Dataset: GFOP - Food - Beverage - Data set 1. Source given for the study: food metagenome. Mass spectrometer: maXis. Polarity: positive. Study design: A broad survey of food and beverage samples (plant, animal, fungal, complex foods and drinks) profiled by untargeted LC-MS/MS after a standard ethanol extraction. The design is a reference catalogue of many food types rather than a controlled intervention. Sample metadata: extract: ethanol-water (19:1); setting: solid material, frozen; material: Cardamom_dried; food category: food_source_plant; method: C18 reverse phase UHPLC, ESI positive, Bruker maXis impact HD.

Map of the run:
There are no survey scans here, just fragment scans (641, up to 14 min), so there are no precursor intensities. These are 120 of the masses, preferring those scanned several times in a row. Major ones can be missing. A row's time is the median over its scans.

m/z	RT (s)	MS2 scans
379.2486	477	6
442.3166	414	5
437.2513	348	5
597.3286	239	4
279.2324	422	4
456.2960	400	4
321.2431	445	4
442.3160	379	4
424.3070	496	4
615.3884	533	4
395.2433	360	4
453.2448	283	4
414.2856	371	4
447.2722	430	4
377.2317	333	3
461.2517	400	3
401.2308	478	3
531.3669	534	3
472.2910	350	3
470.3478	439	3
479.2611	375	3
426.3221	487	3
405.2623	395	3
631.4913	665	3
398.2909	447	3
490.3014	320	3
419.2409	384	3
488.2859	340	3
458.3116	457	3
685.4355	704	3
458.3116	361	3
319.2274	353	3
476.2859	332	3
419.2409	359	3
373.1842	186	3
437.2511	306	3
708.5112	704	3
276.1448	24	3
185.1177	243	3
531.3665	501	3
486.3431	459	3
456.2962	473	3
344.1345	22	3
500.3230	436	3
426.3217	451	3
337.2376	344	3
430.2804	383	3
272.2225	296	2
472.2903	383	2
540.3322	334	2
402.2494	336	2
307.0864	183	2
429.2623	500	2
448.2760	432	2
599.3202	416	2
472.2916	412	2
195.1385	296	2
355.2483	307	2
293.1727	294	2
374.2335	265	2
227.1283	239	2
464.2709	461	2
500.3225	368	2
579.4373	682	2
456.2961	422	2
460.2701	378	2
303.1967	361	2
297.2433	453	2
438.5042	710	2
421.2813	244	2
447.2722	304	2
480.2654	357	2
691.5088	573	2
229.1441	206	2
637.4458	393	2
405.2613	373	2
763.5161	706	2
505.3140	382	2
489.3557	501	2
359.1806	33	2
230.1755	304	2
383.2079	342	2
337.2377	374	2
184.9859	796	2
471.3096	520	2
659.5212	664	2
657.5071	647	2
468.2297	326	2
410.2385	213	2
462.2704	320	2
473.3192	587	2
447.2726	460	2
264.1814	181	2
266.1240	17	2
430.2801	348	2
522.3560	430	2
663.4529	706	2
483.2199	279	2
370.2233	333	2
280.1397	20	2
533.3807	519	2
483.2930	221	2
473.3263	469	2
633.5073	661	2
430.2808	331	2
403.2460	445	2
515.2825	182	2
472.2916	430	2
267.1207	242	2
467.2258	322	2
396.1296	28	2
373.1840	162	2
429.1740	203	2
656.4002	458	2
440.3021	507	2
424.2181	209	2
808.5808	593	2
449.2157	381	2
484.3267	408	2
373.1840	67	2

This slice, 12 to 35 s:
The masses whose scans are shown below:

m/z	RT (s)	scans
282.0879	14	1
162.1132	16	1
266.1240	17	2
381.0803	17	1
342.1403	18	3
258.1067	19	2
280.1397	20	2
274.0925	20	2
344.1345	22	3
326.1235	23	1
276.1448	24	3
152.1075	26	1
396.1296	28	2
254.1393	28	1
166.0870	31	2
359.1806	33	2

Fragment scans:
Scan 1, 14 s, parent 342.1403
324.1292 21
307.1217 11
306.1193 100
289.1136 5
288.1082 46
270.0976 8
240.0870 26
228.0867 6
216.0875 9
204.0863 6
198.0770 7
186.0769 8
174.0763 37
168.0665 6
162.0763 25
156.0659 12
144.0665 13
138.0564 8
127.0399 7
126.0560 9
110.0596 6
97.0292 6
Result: Ion C12H24NO10+, likely [M+H]+ of C12H23NO10; structure open. (p = 0.97).
Fragment ions: m/z 97.0292 C5H5O2+; m/z 110.0596 C6H8NO+; m/z 126.0560 C6H8NO2+; m/z 127.0399 C6H7O3+; m/z 144.0665 C6H10NO3+; m/z 156.0659 C7H10NO3+; m/z 162.0763 C6H12NO4+; m/z 168.0665 C8H10NO3+; m/z 174.0763 C7H12NO4+; m/z 186.0769 C8H12NO4+; m/z 198.0770 C9H12NO4+; m/z 216.0875 C9H14NO5+; m/z 228.0867 C10H14NO5+; m/z 240.0870 C11H14NO5+; m/z 270.0976 C12H16NO6+; m/z 288.1082 C12H18NO7+; m/z 306.1193 C12H20NO8+; m/z 324.1292 C12H22NO9+

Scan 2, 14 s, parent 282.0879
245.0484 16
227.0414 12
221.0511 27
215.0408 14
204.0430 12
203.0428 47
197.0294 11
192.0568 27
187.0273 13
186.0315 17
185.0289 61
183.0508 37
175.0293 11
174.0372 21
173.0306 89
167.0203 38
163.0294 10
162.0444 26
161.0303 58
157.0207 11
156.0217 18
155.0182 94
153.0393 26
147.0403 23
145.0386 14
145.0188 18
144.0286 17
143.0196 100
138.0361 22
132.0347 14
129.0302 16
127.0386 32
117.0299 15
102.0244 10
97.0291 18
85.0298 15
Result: Losses from the precursor: C6H12O6 to 102.0244. Low-mass fragments fit 97.0291 C5H5O2+. No confident formula. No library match.

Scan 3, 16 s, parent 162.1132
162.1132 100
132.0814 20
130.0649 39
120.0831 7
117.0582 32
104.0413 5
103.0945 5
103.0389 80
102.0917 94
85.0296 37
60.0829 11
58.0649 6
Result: Ion formula C7H16NO3+; adduct and structure open. A better scan would help confirm this. (p = 0.92).
Fragment ions: m/z 58.0649 C3H8N+; m/z 85.0296 C4H5O2+; m/z 102.0917 C5H12NO+; m/z 103.0389 C4H7O3+; m/z 162.1132 precursor

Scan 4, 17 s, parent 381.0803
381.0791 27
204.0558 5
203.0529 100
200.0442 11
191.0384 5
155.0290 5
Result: Ion formula C15H18NaO10+; adduct and structure open. A better scan would help confirm this. (p = 0.91).
Fragment ions: m/z 200.0442 C10H9NaO3+•; m/z 203.0529 C6H12NaO6+; m/z 381.0791 precursor

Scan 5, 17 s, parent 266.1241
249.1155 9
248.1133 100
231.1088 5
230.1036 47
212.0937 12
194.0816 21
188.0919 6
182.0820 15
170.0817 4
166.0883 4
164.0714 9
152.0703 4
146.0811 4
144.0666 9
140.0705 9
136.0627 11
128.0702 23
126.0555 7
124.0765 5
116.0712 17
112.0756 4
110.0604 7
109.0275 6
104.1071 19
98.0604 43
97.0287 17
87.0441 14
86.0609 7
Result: Ion C10H20NO7+, likely [M+H]+ of C10H19NO7; structure open. (p = 0.96). Likely class: Carboxylic acids and derivatives.
Chance of each structure for C10H19NO7 [M+H]+: 1-[(3-carboxypropyl)amino]-1-deoxy-fructofuranose, O=C(O)CCCNCC1(O)OC(CO)C(O)C1O: 0.30; O=C(O)CCCNCC1(O)OCC(O)C(O)C1O: 0.09; O=C(O)CCCNC1C(O)OC(CO)C(O)C1O: 0.06; O=C(O)CCCNCC(=O)C(O)C(O)C(O)CO: 0.04; O=C(O)CCCNCC1OC(O)(CO)C(O)C1O: 0.03; other: 0.48
Fragment ions: m/z 86.0609 C4H8NO+; m/z 87.0441 C4H7O2+; m/z 97.0287 C5H5O2+; m/z 98.0604 C5H8NO+; m/z 104.1071 C5H14NO+; m/z 110.0604 C6H8NO+; m/z 112.0756 C6H10NO+; m/z 116.0712 C5H10NO2+; m/z 124.0765 C7H10NO+; m/z 126.0555 C6H8NO2+; m/z 128.0702 C6H10NO2+; m/z 140.0705 C7H10NO2+; m/z 144.0666 C6H10NO3+; m/z 146.0811 C6H12NO3+; m/z 152.0703 C8H10NO2+; m/z 164.0714 C9H10NO2+; m/z 170.0817 C8H12NO3+; m/z 182.0820 C9H12NO3+; m/z 188.0919 C8H14NO4+; m/z 194.0816 C10H12NO3+; m/z 230.1036 C10H16NO5+; m/z 248.1133 C10H18NO6+

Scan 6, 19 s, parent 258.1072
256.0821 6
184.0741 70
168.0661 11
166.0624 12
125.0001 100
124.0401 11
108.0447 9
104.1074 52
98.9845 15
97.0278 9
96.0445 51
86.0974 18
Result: Low-mass fragments fit 168.0661 C8H10NO3+, 108.0447 C6H6NO+, 104.1074 C5H14NO+, 96.0445 C5H6NO+. No confident formula. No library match.

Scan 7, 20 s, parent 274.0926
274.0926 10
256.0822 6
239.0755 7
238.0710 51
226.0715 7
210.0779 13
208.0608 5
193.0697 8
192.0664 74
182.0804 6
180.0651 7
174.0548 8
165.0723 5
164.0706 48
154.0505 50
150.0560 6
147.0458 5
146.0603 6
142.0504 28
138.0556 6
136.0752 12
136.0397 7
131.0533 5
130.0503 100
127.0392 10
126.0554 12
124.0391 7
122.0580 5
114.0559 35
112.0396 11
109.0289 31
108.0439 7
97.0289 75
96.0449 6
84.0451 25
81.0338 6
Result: Ion C11H16NO7+, likely [M+H]+ of C11H15NO7; structure open. (p = 0.75). Likely class: Carboxylic acids and derivatives.
Chance of each structure for C11H17NO8 [M+H-H2O]+: O=C(O)C1CCC(=O)N1CC1(O)OCC(O)C(O)C1O: 0.08; N-Fructosyl pyroglutamate, O=C(O)C1CCC(=O)N1CC1(O)OC(CO)C(O)C1O: 0.07; other: 0.85
Fragment ions: m/z 81.0338 C5H5O+; m/z 84.0451 C4H6NO+; m/z 96.0449 C5H6NO+; m/z 97.0289 C5H5O2+; m/z 108.0439 C6H6NO+; m/z 109.0289 C6H5O2+; m/z 112.0396 C5H6NO2+; m/z 114.0559 C5H8NO2+; m/z 124.0391 C6H6NO2+; m/z 126.0554 C6H8NO2+; m/z 127.0392 C6H7O3+; m/z 130.0503 C5H8NO3+; m/z 136.0397 C7H6NO2+; m/z 136.0752 C8H10NO+; m/z 138.0556 C7H8NO2+; m/z 142.0504 C6H8NO3+; m/z 146.0603 C9H8NO+; m/z 150.0560 C8H8NO2+; m/z 154.0505 C7H8NO3+; m/z 164.0706 C9H10NO2+; m/z 174.0548 C10H8NO2+; m/z 180.0651 C9H10NO3+; m/z 192.0664 C10H10NO3+; m/z 208.0608 C10H10NO4+; m/z 226.0715 C10H12NO5+; m/z 238.0710 C11H12NO5+; m/z 256.0822 C11H14NO6+; m/z 274.0926 precursor

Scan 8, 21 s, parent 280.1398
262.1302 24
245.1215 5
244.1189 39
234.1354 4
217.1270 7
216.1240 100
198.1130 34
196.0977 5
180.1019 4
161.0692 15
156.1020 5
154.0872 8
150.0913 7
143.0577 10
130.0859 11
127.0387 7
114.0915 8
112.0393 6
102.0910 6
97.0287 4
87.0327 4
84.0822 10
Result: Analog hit: a known compound | CC(C)(C)C(N)C(=O)OCC(=O)C(O)C(O)C(O)CO | [M+H]+ | delta -14.0157 | -CH2. That gives C11H21NO7 ([M+H]+). The scaffold is a hypothesis.
Fragment ions: m/z 97.0287 C5H5O2+; m/z 102.0910 C5H12NO+; m/z 114.0915 C6H12NO+; m/z 130.0859 C6H12NO2+; m/z 150.0913 C9H12NO+; m/z 154.0872 C8H12NO2+; m/z 156.1020 C8H14NO2+; m/z 196.0977 C10H14NO3+; m/z 198.1130 C10H16NO3+; m/z 216.1240 C10H18NO4+; m/z 234.1354 C10H20NO5+; m/z 244.1189 C11H18NO5+; m/z 262.1302 C11H20NO6+

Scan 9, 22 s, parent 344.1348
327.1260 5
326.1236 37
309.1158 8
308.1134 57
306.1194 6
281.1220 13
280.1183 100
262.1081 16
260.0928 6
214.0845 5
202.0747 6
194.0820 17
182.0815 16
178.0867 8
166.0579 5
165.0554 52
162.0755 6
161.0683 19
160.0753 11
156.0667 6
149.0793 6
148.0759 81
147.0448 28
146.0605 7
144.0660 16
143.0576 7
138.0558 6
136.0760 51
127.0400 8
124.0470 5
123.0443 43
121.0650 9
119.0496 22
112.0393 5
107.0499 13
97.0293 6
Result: Ion formula C15H22NO8+; adduct and structure open. (p = 1.00). Likely class: Carboxylic acids and derivatives.
Fragment ions: m/z 97.0293 C5H5O2+; m/z 107.0499 C7H7O+; m/z 112.0393 C5H6NO2+; m/z 119.0496 C8H7O+; m/z 121.0650 C8H9O+; m/z 123.0443 C7H7O2+; m/z 127.0400 C6H7O3+; m/z 136.0760 C8H10NO+; m/z 138.0558 C7H8NO2+; m/z 144.0660 C6H10NO3+; m/z 146.0605 C9H8NO+; m/z 147.0448 C9H7O2+; m/z 148.0759 C9H10NO+; m/z 156.0667 C7H10NO3+; m/z 160.0753 C10H10NO+; m/z 165.0554 C9H9O3+; m/z 178.0867 C10H12NO2+; m/z 182.0815 C9H12NO3+; m/z 194.0820 C10H12NO3+; m/z 260.0928 C14H14NO4+; m/z 262.1081 C14H16NO4+; m/z 280.1183 C14H18NO5+; m/z 306.1194 C12H20NO8+; m/z 308.1134 C15H18NO6+; m/z 326.1236 C15H20NO7+

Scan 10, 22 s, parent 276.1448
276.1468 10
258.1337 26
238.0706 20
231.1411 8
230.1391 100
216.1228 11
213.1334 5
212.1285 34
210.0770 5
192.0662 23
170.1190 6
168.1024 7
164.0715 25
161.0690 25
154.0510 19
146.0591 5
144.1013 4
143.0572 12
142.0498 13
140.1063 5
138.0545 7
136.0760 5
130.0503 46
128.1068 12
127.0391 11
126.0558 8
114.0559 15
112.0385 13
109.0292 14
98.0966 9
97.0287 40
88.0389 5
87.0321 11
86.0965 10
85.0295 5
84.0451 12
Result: Ion formula C12H22NO6+; adduct and structure open. (p = 1.00). Likely class: Carboxylic acids and derivatives.
Chance of each structure for C12H23NO7 [M+H-H2O]+: CC(C)CC(NCC(=O)C(O)C(O)C(O)CO)C(=O)O: 0.17; CC(C)CC(NC(C=O)C(O)C(O)C(O)CO)C(=O)O: 0.16; other: 0.67
Fragment ions: m/z 84.0451 C4H6NO+; m/z 85.0295 C4H5O2+; m/z 86.0965 C5H12N+; m/z 88.0389 C3H6NO2+; m/z 97.0287 C5H5O2+; m/z 98.0966 C6H12N+; m/z 109.0292 C6H5O2+; m/z 114.0559 C5H8NO2+; m/z 126.0558 C6H8NO2+; m/z 127.0391 C6H7O3+; m/z 128.1068 C7H14NO+; m/z 130.0503 C5H8NO3+; m/z 136.0760 C8H10NO+; m/z 138.0545 C7H8NO2+; m/z 142.0498 C6H8NO3+; m/z 164.0715 C9H10NO2+; m/z 168.1024 C9H14NO2+; m/z 170.1190 C9H16NO2+; m/z 192.0662 C10H10NO3+; m/z 210.0770 C10H12NO4+; m/z 212.1285 C11H18NO3+; m/z 216.1228 C10H18NO4+; m/z 230.1391 C11H20NO4+; m/z 258.1337 C12H20NO5+; m/z 276.1468 precursor

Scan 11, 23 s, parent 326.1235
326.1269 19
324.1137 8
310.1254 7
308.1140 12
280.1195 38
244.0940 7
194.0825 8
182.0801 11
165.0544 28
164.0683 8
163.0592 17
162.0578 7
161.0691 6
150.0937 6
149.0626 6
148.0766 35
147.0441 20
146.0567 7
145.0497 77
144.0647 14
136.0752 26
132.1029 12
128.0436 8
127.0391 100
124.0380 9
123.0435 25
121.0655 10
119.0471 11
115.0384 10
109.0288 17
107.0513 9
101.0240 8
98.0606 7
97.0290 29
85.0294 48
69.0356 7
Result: Ion formula C15H20NO7+; adduct and structure open. (p = 0.98).
Fragment ions: m/z 85.0294 C4H5O2+; m/z 97.0290 C5H5O2+; m/z 98.0606 C5H8NO+; m/z 101.0240 C4H5O3+; m/z 109.0288 C6H5O2+; m/z 115.0384 C5H7O3+; m/z 121.0655 C8H9O+; m/z 123.0435 C7H7O2+; m/z 127.0391 C6H7O3+; m/z 132.1029 C6H14NO2+; m/z 136.0752 C8H10NO+; m/z 145.0497 C6H9O4+; m/z 147.0441 C9H7O2+; m/z 148.0766 C9H10NO+; m/z 165.0544 C9H9O3+; m/z 194.0825 C10H12NO3+; m/z 280.1195 C14H18NO5+; m/z 308.1140 C15H18NO6+; m/z 326.1269 precursor

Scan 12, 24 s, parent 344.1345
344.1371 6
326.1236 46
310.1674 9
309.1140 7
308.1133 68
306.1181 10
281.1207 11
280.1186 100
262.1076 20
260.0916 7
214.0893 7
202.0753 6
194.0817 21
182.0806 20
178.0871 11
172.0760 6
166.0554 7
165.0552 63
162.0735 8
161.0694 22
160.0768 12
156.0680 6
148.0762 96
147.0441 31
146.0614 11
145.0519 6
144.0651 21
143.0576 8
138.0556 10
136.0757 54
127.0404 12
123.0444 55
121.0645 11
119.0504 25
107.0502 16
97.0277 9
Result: Likely N-Fructosyl tyrosine, O=C(O)C(Cc1ccc(O)cc1)NCC1(O)OC(CO)C(O)C1O or a close isomer (C15H21NO8, [M+H]+). (p = 0.81). Likely class: Carboxylic acids and derivatives.
Chance of each structure for C15H21NO8 [M+H]+: N-(1-deoxy-fructopyranos-1-yl)-tyrosine betaine, O=C(O)C(Cc1ccc(O)cc1)NCC1(O)OCC(O)C(O)C1O: 0.16; N-Fructosyl tyrosine, O=C(O)C(Cc1ccc(O)cc1)NCC1(O)OC(CO)C(O)C1O: 0.16; O=C(O)C(Cc1ccc(O)cc1)NCC(=O)C(O)C(O)C(O)CO: 0.04; other: 0.64
Fragment ions: m/z 97.0277 C5H5O2+; m/z 107.0502 C7H7O+; m/z 119.0504 C8H7O+; m/z 121.0645 C8H9O+; m/z 123.0444 C7H7O2+; m/z 127.0404 C6H7O3+; m/z 136.0757 C8H10NO+; m/z 138.0556 C7H8NO2+; m/z 144.0651 C6H10NO3+; m/z 146.0614 C9H8NO+; m/z 147.0441 C9H7O2+; m/z 148.0762 C9H10NO+; m/z 160.0768 C10H10NO+; m/z 165.0552 C9H9O3+; m/z 172.0760 C11H10NO+; m/z 178.0871 C10H12NO2+; m/z 194.0817 C10H12NO3+; m/z 260.0916 C14H14NO4+; m/z 262.1076 C14H16NO4+; m/z 280.1186 C14H18NO5+; m/z 306.1181 C12H20NO8+; m/z 308.1133 C15H18NO6+; m/z 326.1236 C15H20NO7+; m/z 344.1371 precursor

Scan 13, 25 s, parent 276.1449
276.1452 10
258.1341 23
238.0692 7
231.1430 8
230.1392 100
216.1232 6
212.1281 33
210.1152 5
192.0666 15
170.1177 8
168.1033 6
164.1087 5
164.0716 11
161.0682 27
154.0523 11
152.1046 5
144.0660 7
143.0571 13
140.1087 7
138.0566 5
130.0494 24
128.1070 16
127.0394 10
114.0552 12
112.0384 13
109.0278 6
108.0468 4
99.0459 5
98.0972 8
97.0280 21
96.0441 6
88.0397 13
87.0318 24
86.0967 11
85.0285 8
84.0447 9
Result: Ion formula C12H22NO6+; adduct and structure open. (p = 1.00). Likely class: Carboxylic acids and derivatives.
Fragment ions: m/z 84.0447 C4H6NO+; m/z 85.0285 C4H5O2+; m/z 86.0967 C5H12N+; m/z 88.0397 C3H6NO2+; m/z 96.0441 C5H6NO+; m/z 97.0280 C5H5O2+; m/z 98.0972 C6H12N+; m/z 109.0278 C6H5O2+; m/z 114.0552 C5H8NO2+; m/z 127.0394 C6H7O3+; m/z 128.1070 C7H14NO+; m/z 130.0494 C5H8NO3+; m/z 144.0660 C6H10NO3+; m/z 164.0716 C9H10NO2+; m/z 168.1033 C9H14NO2+; m/z 170.1177 C9H16NO2+; m/z 192.0666 C10H10NO3+; m/z 212.1281 C11H18NO3+; m/z 216.1232 C10H18NO4+; m/z 230.1392 C11H20NO4+; m/z 258.1341 C12H20NO5+; m/z 276.1452 precursor

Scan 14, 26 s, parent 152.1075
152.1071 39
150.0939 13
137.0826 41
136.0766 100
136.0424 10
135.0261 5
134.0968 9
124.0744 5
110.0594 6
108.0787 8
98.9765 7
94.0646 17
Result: Ion C9H14NO+, likely [M+H]+ of C9H13NO; structure open. (p = 0.93).
Fragment ions: m/z 94.0646 C6H8N+; m/z 110.0594 C6H8NO+; m/z 134.0968 C9H12N+; m/z 136.0766 C8H10NO+; m/z 152.1071 precursor

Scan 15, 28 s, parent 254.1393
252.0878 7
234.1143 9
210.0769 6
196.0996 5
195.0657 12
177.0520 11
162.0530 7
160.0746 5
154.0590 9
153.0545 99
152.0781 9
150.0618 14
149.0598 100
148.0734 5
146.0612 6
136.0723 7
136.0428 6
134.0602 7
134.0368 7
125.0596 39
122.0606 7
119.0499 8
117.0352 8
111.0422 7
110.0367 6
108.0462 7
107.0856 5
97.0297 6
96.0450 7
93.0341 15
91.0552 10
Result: Ion formula C13H20NO4+; adduct and structure open. (p = 0.99).
Fragment ions: m/z 91.0552 C7H7+; m/z 93.0341 C6H5O+; m/z 96.0450 C5H6NO+; m/z 97.0297 C5H5O2+; m/z 107.0856 C8H11+; m/z 119.0499 C8H7O+; m/z 122.0606 C7H8NO+; m/z 125.0596 C7H9O2+; m/z 134.0602 C8H8NO+; m/z 149.0598 C9H9O2+; m/z 153.0545 C8H9O3+; m/z 195.0657 C10H11O4+; m/z 210.0769 C10H12NO4+

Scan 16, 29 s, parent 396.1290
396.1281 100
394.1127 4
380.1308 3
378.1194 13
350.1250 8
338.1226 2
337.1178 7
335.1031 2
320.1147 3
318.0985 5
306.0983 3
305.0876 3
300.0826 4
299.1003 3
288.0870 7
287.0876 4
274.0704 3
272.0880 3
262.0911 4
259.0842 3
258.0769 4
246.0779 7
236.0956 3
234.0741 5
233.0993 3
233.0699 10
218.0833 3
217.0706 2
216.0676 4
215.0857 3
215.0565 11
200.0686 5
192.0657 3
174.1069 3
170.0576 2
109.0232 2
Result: Losses from the precursor: H2O to 378.1194, CH2O2 to 350.1250. No confident formula. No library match.

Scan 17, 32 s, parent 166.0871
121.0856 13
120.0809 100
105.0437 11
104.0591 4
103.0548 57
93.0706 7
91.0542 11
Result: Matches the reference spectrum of Phenylalanine. Formula C9H11NO2, ion [M+H]+, structure NC(Cc1ccccc1)C(=O)O. Class: Organic acids and derivatives / Carboxylic acids and derivatives.
Fragment ions: m/z 91.0542 C7H7+ benzyl/tropylium; m/z 93.0706 C7H9+ (*Cc1ccccc1); m/z 103.0548 C8H7+; m/z 120.0809 C8H10N+ phenylalanine immonium

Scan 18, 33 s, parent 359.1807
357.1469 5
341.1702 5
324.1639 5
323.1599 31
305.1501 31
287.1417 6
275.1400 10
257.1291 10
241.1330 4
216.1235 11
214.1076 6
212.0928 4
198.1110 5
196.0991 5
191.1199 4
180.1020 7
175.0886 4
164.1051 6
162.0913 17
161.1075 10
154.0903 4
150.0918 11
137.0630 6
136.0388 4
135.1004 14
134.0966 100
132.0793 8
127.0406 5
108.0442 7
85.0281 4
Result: Ion C16H27N2O7+, likely [M+H]+ of C16H26N2O7; structure open. (p = 0.81).
Chance of each structure for C16H26N2O7 [M+H]+: O=Cc1ccc(CO)n1CCCCNCC(=O)C(O)C(O)C(O)CO (in silico): 0.15; other: 0.85
Fragment ions: m/z 85.0281 C4H5O2+; m/z 108.0442 C6H6NO+; m/z 134.0966 C9H12N+; m/z 136.0388 C7H6NO2+; m/z 150.0918 C9H12NO+; m/z 161.1075 C10H13N2+; m/z 162.0913 C10H12NO+; m/z 180.1020 C10H14NO2+; m/z 212.0928 C10H14NO4+; m/z 214.1076 C10H16NO4+; m/z 216.1235 C10H18NO4+; m/z 257.1291 C15H17N2O2+; m/z 275.1400 C15H19N2O3+; m/z 305.1501 C16H21N2O4+; m/z 323.1599 C16H23N2O5+; m/z 341.1702 C16H25N2O6+

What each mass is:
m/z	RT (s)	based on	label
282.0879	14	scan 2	unassigned
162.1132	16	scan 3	probably C7H16NO3+
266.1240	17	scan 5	probably C10H19NO7 [M+H]+
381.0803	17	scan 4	probably C15H18NaO10+
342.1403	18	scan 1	probably C12H23NO10 [M+H]+
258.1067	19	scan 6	unassigned
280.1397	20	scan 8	probably C11H21NO7 [M+H]+
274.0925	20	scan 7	probably C11H15NO7 [M+H]+
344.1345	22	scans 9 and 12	likely N-Fructosyl tyrosine or an isomer, C15H21NO8 [M+H]+
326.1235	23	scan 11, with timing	probably [M+H-H2O]+ of the molecule that gives 344.1345 (likely N-Fructosyl tyrosine or an isomer)
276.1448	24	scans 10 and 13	C12H22NO6+
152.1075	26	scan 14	probably C9H13NO [M+H]+
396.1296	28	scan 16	unassigned
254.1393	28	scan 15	C13H20NO4+
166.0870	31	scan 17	putatively Phenylalanine, C9H11NO2 [M+H]+
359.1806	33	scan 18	probably C16H26N2O7 [M+H]+

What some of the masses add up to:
- At 22 s, 2 masses probably come from one molecule, likely N-Fructosyl tyrosine or an isomer (C15H21NO8): 344.1345 [M+H]+ and 326.1235 [M+H-H2O]+.